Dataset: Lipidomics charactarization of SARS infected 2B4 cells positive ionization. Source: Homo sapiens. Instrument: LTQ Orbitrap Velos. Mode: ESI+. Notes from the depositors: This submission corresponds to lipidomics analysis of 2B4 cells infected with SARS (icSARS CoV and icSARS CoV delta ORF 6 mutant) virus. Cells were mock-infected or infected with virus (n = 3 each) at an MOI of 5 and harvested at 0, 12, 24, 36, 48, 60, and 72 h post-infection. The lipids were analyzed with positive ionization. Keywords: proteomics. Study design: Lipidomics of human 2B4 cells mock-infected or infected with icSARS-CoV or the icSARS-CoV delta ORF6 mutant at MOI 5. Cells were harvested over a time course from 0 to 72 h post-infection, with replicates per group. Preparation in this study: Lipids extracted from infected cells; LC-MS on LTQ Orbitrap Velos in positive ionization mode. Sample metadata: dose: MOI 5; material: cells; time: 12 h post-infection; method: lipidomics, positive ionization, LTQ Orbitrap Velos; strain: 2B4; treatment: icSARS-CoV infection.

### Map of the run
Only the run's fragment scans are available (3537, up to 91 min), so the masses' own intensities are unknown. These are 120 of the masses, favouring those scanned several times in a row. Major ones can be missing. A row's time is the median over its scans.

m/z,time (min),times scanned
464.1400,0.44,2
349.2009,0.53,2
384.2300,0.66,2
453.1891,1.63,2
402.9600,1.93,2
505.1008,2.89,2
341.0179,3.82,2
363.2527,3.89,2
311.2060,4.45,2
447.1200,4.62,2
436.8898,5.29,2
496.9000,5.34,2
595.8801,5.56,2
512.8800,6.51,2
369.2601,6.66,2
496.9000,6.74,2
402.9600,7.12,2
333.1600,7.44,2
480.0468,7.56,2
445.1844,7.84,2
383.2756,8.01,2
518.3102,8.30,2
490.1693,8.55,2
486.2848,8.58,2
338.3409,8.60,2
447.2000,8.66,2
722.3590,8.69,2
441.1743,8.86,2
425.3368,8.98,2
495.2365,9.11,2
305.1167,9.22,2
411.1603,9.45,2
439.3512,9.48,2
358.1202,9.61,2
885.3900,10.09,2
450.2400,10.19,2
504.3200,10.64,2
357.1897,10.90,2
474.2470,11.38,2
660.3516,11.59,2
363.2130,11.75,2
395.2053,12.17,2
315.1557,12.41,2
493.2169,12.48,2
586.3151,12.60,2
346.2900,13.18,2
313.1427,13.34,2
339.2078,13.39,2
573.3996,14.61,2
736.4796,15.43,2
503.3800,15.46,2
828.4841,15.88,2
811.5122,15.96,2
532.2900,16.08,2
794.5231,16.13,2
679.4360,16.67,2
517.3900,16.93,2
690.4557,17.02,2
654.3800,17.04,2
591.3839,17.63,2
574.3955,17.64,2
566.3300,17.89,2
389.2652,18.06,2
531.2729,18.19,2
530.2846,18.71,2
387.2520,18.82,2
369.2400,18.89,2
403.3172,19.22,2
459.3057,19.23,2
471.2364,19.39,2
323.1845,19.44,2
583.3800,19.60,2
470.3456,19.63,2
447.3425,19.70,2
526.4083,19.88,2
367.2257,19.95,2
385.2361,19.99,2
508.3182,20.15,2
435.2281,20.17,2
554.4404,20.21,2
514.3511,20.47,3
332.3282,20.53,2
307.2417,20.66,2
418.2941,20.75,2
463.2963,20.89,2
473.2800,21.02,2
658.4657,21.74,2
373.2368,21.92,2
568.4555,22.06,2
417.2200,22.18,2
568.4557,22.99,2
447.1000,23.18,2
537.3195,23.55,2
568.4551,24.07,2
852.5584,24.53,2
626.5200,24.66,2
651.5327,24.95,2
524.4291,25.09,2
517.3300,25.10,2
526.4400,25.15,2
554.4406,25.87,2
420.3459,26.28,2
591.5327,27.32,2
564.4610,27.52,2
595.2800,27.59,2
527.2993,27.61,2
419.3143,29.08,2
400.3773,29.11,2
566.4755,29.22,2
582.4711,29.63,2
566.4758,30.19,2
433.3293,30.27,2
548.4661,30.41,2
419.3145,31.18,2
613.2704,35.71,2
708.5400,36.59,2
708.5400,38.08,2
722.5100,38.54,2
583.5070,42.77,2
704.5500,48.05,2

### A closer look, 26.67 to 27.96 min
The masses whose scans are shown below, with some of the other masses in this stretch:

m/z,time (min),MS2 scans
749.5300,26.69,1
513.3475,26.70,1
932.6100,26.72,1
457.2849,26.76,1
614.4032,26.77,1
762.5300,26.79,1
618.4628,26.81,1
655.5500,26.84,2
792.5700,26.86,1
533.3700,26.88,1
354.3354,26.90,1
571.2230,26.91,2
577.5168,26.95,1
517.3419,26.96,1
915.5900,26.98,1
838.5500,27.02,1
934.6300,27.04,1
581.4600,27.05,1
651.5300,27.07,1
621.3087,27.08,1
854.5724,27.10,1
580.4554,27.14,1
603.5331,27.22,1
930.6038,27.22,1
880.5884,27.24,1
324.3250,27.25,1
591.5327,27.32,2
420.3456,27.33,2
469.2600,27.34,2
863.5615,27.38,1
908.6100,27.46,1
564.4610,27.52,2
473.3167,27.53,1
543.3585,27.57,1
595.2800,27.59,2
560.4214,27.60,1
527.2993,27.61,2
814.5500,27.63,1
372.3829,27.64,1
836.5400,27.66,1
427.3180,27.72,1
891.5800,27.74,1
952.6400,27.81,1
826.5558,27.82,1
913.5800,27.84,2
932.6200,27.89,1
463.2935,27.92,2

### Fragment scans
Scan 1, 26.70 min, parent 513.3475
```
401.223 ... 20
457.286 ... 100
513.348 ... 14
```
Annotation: Tentative composition C32H50O3P+. Confidence 0.72.
Structure candidates for C32H49O3P [M+H]+, most likely first:
- CC(C)COp1oc2c(C(C)(C)C)cc(C(C)(C)C)cc2c2cc(C(C)(C)C)cc(C(C)(C)C)c2o1: 0.12
- CCCCOp1oc2c(C(C)(C)C)cc(C(C)(C)C)cc2c2cc(C(C)(C)C)cc(C(C)(C)C)c2o1 (in silico): 0.08
- CC(C)COp1oc2c(CC(C)C)cc(CC(C)C)cc2c2cc(CC(C)C)cc(CC(C)C)c2o1: 0.04
- not listed: 0.76

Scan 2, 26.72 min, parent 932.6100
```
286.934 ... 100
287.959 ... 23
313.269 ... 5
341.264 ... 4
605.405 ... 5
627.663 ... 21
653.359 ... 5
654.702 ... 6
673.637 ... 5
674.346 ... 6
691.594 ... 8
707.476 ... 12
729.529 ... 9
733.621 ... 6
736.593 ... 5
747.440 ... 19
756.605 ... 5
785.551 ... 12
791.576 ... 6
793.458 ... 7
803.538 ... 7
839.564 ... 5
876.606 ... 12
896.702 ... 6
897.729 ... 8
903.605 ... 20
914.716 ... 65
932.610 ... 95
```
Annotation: Tentative composition C49H89NO13P+. The selected precursor is its M+2 isotope peak.

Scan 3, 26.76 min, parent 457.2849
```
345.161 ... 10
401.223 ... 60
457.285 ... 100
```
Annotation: Ion C28H42O3P+, likely [M+H]+ of C28H41O3P; structure open. Confidence 0.71.
Structure candidates for C28H41O3P [M+H]+, most likely first:
- CC(C)(C)c1cc(C(C)(C)C)c2op(O)oc3c(C(C)(C)C)cc(C(C)(C)C)cc3c2c1: 0.27
- not listed: 0.73

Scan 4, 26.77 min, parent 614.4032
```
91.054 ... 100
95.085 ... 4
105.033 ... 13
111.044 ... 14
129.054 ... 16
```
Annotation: Ion C36H56NO7+, likely [M+NH4]+ of C36H52O7; structure open. Confidence 0.87.

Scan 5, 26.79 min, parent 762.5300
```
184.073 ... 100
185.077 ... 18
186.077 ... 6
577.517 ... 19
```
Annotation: Ion C40H77NO10P+, likely [M+H]+ of C40H76NO10P; structure open. Confidence 0.99.

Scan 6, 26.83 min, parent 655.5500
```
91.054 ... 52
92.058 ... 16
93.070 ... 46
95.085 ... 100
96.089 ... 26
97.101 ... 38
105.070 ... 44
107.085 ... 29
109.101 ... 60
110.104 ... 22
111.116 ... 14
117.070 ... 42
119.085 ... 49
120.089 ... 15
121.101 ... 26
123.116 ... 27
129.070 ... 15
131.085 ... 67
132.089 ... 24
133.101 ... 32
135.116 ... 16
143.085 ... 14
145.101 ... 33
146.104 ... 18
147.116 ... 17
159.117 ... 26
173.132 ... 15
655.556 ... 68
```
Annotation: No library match. Candidate ion formulas, none certain: C39H75O7+ 0.56. Top candidate: [M+H]+ of C39H74O7. By mass alone: 131.085 C10H11+, 119.085 C9H11+, 109.101 C8H13+, 95.085 C7H11+, 91.054 C7H7+. Often a marker: 91.054 (benzyl or tropylium); isomers are possible.

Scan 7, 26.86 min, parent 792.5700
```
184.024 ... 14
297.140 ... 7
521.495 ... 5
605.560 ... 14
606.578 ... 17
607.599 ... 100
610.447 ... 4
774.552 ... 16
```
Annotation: Tentatively the lipid PS 36:0 (C42H82NO10P, [M+H]+). A better scan would help confirm this. Confidence 0.67.

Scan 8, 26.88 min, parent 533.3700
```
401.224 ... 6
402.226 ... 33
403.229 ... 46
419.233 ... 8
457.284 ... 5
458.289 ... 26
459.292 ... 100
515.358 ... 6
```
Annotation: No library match. Candidate ion formulas, none certain: C28H53O9+ 0.37.

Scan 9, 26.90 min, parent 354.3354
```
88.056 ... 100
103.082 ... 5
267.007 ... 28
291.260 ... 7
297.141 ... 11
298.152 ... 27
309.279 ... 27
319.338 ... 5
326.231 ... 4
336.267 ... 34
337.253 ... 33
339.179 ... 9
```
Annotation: Tentative composition C22H44NO2+. A better scan would help confirm this. Much of the strong signal is not assigned to this ion.

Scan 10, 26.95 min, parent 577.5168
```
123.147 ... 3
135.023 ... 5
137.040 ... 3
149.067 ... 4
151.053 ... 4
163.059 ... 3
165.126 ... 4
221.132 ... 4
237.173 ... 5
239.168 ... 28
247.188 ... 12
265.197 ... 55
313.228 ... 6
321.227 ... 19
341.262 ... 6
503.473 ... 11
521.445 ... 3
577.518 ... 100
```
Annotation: Tentative composition C37H69O4+. A better scan would help confirm this.

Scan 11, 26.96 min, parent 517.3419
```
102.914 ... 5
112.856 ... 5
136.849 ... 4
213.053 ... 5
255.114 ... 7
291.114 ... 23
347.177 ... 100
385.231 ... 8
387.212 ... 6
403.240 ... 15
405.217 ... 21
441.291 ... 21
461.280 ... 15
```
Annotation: Tentative composition C31H50O4P+. Confidence 0.55.

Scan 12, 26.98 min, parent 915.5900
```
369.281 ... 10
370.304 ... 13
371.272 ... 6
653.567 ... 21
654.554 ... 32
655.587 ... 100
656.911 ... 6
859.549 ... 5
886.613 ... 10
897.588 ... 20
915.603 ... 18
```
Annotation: Tentatively the lipid PI 40:4 (C49H87O13P, [M+H]+). A better scan would help confirm this. Confidence 0.69.

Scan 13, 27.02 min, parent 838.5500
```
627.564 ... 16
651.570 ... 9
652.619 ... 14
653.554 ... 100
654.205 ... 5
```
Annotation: Tentative composition C46H79NO10P+. The selected precursor is its M+2 isotope peak. Confidence 0.57.

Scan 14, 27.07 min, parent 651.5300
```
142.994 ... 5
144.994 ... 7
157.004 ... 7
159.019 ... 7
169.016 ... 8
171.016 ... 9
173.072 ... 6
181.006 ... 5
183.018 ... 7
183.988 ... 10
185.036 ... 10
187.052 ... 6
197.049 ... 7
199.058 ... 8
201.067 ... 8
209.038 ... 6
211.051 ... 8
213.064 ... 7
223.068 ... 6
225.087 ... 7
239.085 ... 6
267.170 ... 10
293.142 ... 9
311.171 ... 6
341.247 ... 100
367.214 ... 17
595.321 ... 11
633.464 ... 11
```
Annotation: Tentative composition C43H71O4+. A better scan would help confirm this. Confidence 0.77.

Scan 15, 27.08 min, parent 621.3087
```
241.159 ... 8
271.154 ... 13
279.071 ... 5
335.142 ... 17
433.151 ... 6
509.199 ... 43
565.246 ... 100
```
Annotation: Ion C33H51O7P2+, likely [M+H]+ of C33H50O7P2; structure open. Confidence 0.89. Class: Benzene and substituted derivatives. A better scan would help confirm this.
Structure candidates for C33H50O7P2 [M+H]+, most likely first:
- CC(C)(C)c1ccc(OP2OCC3(CO2)COP(=O)(Oc2ccc(C(C)(C)C)cc2C(C)(C)C)OC3)c(C(C)(C)C)c1: 0.29
- CC(C)(C)c1ccc(OP2(=O)OCC3(CO2)COP(=O)(c2ccc(C(C)(C)C)cc2C(C)(C)C)OC3)c(C(C)(C)C)c1 (in silico): 0.03
- not listed: 0.68

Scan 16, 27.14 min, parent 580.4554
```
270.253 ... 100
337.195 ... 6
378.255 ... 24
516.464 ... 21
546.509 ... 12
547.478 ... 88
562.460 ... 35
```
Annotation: Tentative composition C34H62NO6+. A better scan would help confirm this.

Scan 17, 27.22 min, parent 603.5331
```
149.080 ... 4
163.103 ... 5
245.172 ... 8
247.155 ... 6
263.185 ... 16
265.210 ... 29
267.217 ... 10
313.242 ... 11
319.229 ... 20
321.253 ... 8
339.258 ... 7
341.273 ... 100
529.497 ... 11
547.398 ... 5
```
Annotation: Tentative composition C39H71O4+. A better scan would help confirm this. Much of the strong signal is not assigned to this ion.

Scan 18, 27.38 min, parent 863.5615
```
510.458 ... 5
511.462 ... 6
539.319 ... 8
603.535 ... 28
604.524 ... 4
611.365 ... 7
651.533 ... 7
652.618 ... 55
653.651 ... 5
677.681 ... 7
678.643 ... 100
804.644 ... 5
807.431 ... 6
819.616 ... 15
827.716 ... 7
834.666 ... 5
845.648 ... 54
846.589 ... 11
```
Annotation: Tentative composition C45H84O13P+. Much of the strong signal is not assigned to this ion.

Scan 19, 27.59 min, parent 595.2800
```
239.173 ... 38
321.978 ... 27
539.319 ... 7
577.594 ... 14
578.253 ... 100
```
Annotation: Formula only (level 4): C31H44N2O6S, [M+Na]+.

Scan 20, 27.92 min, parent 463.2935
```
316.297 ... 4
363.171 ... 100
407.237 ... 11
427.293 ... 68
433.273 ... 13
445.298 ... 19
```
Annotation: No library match. Candidate ion formulas, none certain: C29H39N2O3+ 0.14.

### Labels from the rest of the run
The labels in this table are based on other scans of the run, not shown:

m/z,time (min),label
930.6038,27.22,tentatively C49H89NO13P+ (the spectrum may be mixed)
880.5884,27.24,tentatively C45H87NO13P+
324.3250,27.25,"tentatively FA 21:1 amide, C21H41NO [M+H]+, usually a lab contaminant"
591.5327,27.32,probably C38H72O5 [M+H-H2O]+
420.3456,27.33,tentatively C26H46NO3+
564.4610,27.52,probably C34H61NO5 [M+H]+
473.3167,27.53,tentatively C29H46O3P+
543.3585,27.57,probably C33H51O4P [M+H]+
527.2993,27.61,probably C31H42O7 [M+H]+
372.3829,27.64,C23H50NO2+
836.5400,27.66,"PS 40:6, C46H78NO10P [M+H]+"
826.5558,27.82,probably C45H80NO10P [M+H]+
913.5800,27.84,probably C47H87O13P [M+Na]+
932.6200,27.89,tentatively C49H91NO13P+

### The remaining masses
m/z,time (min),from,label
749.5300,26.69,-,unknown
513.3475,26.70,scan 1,tentatively C32H50O3P+
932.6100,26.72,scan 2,perhaps an isotope peak of C49H89NO13P+
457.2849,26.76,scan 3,probably C28H41O3P [M+H]+
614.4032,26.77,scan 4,probably C36H52O7 [M+NH4]+
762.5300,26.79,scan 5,probably C40H76NO10P [M+H]+
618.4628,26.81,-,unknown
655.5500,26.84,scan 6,unknown
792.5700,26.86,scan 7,"tentatively PS 36:0, C42H82NO10P [M+H]+"
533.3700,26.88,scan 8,unknown
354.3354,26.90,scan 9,tentatively C22H44NO2+ (the spectrum may be mixed)
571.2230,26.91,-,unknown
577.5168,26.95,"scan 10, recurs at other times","tentatively C37H69O4+ (perhaps background, or a peak's tail)"
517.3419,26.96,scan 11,tentatively C31H50O4P+
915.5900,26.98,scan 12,"tentatively PI 40:4, C49H87O13P [M+H]+"
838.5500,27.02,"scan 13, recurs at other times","perhaps an isotope peak of C46H79NO10P+ (perhaps background, or a peak's tail)"
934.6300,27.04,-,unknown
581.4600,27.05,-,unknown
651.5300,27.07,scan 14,tentatively C43H71O4+
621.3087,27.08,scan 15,probably C33H50O7P2 [M+H]+
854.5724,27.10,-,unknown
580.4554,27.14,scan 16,tentatively C34H62NO6+
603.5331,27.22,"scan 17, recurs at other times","tentatively C39H71O4+ (the spectrum may be mixed) (perhaps background, or a peak's tail)"
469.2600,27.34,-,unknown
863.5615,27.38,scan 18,tentatively C45H84O13P+ (the spectrum may be mixed)
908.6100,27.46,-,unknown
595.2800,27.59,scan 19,probably C31H44N2O6S [M+Na]+
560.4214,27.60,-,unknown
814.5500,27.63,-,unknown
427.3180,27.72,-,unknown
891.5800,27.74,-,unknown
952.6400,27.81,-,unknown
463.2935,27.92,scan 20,unknown